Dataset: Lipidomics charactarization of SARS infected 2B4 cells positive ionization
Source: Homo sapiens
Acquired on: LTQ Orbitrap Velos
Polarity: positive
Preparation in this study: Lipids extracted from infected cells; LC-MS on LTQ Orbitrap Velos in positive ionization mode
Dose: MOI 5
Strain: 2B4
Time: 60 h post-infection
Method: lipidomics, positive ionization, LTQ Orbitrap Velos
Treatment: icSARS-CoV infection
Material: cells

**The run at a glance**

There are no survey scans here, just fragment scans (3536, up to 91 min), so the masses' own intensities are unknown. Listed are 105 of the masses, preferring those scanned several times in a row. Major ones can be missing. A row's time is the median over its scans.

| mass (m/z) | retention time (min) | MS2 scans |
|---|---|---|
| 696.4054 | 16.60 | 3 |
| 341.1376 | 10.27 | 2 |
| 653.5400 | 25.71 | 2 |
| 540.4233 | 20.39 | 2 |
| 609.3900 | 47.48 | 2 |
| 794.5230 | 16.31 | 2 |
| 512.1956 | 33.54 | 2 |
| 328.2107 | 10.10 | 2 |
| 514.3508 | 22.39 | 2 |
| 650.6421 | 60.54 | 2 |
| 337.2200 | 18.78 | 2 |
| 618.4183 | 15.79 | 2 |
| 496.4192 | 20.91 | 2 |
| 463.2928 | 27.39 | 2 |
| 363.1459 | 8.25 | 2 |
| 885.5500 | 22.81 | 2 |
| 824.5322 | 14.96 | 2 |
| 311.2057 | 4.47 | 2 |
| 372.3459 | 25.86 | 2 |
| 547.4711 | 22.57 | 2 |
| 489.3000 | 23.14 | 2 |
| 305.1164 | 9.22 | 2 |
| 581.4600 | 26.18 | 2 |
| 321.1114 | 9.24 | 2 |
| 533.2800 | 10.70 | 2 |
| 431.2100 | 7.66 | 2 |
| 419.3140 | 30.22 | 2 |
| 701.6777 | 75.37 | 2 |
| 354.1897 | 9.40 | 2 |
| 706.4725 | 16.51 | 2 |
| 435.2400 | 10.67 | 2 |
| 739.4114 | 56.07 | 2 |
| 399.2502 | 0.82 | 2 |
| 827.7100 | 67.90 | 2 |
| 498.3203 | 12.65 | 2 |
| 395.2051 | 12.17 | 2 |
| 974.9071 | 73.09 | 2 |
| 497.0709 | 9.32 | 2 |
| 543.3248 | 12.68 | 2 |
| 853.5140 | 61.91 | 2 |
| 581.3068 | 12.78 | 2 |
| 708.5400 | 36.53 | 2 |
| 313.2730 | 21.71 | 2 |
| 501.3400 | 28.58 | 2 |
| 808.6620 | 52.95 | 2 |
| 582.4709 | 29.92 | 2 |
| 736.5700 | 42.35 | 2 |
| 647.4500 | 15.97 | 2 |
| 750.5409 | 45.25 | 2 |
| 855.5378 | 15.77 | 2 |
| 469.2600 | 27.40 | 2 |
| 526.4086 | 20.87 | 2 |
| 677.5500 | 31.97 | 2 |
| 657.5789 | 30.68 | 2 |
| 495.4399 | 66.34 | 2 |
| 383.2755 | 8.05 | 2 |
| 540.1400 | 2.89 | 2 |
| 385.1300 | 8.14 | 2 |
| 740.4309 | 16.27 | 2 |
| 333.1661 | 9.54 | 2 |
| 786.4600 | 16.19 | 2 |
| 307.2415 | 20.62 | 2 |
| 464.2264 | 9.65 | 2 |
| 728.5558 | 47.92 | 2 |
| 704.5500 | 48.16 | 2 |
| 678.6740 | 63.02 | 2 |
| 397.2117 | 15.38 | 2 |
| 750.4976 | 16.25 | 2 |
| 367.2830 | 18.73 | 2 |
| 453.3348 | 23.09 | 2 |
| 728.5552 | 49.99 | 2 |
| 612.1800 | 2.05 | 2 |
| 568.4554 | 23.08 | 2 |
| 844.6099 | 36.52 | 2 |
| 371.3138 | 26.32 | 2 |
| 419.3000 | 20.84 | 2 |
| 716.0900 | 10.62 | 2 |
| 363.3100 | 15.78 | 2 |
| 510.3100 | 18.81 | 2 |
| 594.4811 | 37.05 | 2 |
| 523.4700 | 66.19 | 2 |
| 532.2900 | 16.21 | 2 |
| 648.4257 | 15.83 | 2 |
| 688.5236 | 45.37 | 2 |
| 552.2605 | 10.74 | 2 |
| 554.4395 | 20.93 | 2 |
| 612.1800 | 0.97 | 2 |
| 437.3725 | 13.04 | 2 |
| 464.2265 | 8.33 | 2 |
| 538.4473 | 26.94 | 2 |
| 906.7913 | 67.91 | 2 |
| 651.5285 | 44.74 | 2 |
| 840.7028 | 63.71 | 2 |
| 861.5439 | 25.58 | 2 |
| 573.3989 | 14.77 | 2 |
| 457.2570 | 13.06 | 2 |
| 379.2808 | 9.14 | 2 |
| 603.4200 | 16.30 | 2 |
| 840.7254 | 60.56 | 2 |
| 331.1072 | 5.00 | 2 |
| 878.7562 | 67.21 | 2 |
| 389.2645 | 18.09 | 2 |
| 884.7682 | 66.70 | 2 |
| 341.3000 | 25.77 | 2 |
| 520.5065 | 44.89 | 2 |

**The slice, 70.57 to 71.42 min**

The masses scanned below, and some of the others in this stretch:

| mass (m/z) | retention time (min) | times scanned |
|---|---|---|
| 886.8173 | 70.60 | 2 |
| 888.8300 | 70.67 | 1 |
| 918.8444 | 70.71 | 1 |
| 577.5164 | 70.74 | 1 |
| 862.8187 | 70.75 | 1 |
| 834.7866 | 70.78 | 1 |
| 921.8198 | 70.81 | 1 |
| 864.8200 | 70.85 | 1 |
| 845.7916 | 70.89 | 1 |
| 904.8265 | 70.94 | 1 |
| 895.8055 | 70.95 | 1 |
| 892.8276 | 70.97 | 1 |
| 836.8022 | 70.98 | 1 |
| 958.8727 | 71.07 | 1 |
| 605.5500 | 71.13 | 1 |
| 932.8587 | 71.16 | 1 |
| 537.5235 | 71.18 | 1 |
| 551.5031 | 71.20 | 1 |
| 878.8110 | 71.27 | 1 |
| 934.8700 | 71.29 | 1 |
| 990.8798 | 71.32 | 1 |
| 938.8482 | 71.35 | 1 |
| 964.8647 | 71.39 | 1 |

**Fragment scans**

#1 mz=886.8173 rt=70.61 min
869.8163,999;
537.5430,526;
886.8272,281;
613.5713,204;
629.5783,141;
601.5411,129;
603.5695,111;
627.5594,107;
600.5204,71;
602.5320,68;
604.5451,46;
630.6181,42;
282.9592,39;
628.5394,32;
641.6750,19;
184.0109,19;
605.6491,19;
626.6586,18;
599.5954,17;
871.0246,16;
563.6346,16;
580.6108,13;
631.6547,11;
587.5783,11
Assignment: Best ion formula, uncertain: C57H108NO5+. A better scan would help confirm this.
Peaks:
  601.5411: C39H71NO3+•
  603.5695: C40H75O3+
  627.5594: C41H73NO3+•
  630.6181: C42H80NO2+
  869.8163: C57H107NO4+•
  886.8272: precursor

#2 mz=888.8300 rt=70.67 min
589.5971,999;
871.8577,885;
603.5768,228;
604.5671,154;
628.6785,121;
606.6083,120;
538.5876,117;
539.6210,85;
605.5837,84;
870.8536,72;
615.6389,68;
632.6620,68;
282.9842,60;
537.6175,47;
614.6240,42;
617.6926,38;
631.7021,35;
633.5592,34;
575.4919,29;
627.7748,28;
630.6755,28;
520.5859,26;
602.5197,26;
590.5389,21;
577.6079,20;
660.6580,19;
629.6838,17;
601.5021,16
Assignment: Best ion formula, uncertain: C57H110NO5+. A better scan would help confirm this.

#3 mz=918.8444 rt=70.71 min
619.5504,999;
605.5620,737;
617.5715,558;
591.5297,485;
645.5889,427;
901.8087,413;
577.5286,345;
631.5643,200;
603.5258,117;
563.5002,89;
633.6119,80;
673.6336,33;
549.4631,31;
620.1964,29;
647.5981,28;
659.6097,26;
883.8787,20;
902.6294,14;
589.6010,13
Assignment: Ion formula C58H112NO6+; adduct and structure open. Class: Glycerolipids.
Peaks:
  563.5002: C36H67O4+
  617.5715: C37H77O6+
  619.5504: C39H73NO4+•
  631.5643: C41H75O4+

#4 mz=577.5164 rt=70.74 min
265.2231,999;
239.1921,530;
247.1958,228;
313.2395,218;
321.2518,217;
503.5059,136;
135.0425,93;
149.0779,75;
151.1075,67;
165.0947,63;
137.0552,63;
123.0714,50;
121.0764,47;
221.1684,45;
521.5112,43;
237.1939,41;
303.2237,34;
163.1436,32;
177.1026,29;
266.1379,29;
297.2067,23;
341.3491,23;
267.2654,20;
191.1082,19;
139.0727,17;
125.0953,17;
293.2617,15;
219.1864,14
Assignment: Best ion formula, uncertain: C37H69O4+. A better scan would help confirm this.

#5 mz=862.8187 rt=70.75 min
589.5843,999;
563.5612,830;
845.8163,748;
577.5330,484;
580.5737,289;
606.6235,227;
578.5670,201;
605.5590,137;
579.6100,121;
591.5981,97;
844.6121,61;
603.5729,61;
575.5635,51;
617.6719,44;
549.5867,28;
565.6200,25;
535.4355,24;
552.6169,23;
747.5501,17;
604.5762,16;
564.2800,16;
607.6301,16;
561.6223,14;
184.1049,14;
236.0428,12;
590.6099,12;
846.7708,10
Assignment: Best ion formula, uncertain: C55H108NO5+.

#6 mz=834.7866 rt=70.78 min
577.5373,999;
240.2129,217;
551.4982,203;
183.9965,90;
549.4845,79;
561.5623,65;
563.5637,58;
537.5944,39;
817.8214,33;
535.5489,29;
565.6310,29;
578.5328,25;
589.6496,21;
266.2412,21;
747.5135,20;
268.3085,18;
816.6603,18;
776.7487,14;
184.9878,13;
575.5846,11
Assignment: Best ion formula, uncertain: C53H104NO5+.

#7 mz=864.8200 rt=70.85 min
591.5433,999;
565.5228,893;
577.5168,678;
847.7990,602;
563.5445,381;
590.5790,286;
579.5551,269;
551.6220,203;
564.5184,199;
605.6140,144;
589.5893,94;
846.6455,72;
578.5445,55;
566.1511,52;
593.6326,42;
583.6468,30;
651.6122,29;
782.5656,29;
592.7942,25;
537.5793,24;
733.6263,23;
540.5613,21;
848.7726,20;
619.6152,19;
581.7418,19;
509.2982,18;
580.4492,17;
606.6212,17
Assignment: Best ion formula, uncertain: C55H108NO5+. The selected precursor is its M+2 isotope peak.

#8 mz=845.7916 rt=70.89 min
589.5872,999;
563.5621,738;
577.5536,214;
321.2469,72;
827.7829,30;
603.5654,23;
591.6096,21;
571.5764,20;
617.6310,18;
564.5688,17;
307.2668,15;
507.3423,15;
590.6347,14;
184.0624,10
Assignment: Best ion formula, uncertain: C55H105O5+. This ion alone may not settle the call.
Peaks:
  577.5536: C38H73O3+
  589.5872: C40H77O2+

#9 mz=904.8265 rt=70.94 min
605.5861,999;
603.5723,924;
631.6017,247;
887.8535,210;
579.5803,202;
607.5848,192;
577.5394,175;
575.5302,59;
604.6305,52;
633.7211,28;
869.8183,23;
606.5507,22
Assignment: Best ion formula, uncertain: C57H110NO6+.
Peaks:
  603.5723: C40H75O3+
  605.5861: C40H77O3+
  631.6017: C42H79O3+

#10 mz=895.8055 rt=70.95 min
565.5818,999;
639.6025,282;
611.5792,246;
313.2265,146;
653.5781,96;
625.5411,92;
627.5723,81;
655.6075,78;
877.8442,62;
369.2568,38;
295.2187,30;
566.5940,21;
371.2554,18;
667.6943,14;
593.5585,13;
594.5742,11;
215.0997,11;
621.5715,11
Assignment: Ion formula C59H107O5+; adduct and structure open. A better scan would help confirm this.

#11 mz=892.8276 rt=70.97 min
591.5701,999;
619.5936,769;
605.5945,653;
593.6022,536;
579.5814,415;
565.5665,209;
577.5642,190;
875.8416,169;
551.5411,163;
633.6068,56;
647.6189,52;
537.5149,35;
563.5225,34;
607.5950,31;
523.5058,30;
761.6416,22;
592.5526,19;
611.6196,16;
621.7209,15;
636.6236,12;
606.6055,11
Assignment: Ion formula C56H110NO6+; adduct and structure open. A better scan would help confirm this.

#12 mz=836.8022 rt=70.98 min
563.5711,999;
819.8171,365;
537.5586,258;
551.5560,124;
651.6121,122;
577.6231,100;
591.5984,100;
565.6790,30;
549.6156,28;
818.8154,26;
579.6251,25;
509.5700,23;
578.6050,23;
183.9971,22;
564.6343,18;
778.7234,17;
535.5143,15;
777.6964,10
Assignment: Best ion formula, uncertain: C53H106NO5+. A better scan would help confirm this.

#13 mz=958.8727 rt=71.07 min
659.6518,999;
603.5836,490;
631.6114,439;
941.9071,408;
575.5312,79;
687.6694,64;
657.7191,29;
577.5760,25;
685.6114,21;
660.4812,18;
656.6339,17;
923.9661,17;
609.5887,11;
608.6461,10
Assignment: Ion formula C61H116NO6+; adduct and structure open. A better scan would help confirm this.

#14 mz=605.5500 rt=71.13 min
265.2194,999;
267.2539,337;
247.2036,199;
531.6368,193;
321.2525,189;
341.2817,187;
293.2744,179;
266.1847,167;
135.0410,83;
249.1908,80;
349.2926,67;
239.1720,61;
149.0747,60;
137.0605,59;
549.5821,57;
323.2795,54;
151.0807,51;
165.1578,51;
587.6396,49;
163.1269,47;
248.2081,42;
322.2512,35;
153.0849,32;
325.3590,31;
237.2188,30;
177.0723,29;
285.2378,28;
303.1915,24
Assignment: Ion formula C39H73O4+; adduct and structure open. A better scan would help confirm this.

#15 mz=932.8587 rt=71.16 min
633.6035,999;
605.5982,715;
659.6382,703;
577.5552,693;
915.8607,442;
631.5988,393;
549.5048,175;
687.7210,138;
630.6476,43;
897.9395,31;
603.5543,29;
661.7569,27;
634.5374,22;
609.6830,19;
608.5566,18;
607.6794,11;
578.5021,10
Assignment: Best ion formula, uncertain: C59H114NO6+.
Peaks:
  577.5552: C38H73O3+
  631.5988: C42H79O3+
  915.8607: C59H113NO5+•

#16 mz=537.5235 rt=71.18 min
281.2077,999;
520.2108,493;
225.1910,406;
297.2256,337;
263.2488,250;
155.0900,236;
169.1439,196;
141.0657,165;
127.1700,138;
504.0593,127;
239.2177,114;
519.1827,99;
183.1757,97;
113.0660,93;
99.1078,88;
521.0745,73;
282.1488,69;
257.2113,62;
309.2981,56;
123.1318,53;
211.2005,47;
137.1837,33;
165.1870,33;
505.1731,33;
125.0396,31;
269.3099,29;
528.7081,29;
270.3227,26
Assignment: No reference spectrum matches. No formula scored well. Low-mass fragments fit 169.1439 C8H17N4+, 141.0657 C6H9N2O2+.

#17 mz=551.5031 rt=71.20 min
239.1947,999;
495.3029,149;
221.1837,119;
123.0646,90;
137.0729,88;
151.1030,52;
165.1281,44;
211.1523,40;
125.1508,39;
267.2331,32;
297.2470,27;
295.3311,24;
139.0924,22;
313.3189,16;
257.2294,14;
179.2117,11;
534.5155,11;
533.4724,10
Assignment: Best ion formula, uncertain: C35H67O4+. A better scan would help confirm this.

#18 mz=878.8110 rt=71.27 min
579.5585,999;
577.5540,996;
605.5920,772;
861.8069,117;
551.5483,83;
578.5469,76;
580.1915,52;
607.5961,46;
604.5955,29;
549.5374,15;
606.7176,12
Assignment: Best ion formula, uncertain: C55H108NO6+. A better scan would help confirm this.
Peaks:
  577.5540: C38H73O3+
  578.5469: C37H72NO3+

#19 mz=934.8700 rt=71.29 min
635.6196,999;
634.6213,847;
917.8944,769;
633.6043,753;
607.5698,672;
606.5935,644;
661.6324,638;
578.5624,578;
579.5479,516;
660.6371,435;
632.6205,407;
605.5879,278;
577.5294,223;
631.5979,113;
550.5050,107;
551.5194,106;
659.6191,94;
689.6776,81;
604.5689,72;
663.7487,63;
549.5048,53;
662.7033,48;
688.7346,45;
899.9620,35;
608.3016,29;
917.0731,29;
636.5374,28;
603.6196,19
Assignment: Best ion formula, uncertain: C59H116NO6+. Class: Glycerolipids. A better scan would help confirm this.
Peaks:
  605.5879: C40H77O3+
  631.5979: C42H79O3+
  659.6191: C40H83O6+
  688.7346: C47H94NO+
  689.6776: C46H89O3+

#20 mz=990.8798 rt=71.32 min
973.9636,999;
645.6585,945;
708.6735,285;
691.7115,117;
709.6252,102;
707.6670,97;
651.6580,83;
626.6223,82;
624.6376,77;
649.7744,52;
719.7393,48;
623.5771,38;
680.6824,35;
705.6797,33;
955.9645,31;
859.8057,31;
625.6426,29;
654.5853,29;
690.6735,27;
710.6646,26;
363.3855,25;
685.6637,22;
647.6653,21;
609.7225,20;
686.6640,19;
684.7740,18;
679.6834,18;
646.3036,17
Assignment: Best ion formula, uncertain: C65H116NO5+. This ion alone may not settle the call.

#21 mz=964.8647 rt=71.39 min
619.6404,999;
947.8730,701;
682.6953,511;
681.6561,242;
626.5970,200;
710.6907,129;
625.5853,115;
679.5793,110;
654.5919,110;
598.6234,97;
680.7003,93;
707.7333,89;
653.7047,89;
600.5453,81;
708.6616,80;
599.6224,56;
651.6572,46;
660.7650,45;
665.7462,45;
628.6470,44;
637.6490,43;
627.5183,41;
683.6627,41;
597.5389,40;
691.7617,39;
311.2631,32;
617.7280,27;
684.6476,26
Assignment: Best ion formula, uncertain: C63H114NO5+. This ion alone may not settle the call.
Peaks:
  619.6404: C42H83O2+
  626.5970: C43H78O2+•
  637.6490: C42H85O3+
  654.5919: C44H78O3+•
  681.6561: C47H85O2+
  682.6953: C48H90O+•
  708.6616: C48H86NO2+
  710.6907: C49H90O2+•

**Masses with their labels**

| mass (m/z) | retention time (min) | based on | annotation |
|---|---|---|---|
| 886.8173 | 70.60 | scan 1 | tentatively C57H108NO5+ |
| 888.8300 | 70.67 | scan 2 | tentatively C57H110NO5+ |
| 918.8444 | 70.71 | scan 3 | C58H112NO6+ |
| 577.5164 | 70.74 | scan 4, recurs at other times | tentatively C37H69O4+ (perhaps background, or a peak's tail) |
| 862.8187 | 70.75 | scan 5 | tentatively C55H108NO5+ |
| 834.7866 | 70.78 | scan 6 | tentatively C53H104NO5+ |
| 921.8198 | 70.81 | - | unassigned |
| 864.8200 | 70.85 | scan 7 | perhaps an isotope peak of C55H108NO5+ |
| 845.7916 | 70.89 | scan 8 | tentatively C55H105O5+ |
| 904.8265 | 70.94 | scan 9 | tentatively C57H110NO6+ |
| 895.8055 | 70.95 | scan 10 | probably C59H107O5+ |
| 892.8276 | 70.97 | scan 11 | probably C56H110NO6+ |
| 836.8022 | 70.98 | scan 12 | tentatively C53H106NO5+ |
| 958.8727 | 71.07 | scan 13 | probably C61H116NO6+ |
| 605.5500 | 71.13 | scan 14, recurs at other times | probably C39H73O4+ (perhaps background, or a peak's tail) |
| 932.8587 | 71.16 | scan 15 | tentatively C59H114NO6+ |
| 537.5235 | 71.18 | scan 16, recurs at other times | unassigned (perhaps background, or a peak's tail) |
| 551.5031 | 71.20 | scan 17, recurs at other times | tentatively C35H67O4+ (perhaps background, or a peak's tail) |
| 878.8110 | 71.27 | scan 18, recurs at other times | tentatively C55H108NO6+ (perhaps background, or a peak's tail) |
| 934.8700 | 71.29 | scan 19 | tentatively C59H116NO6+ |
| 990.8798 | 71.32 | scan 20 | tentatively C65H116NO5+ |
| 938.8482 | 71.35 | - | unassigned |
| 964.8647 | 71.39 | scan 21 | tentatively C63H114NO5+ |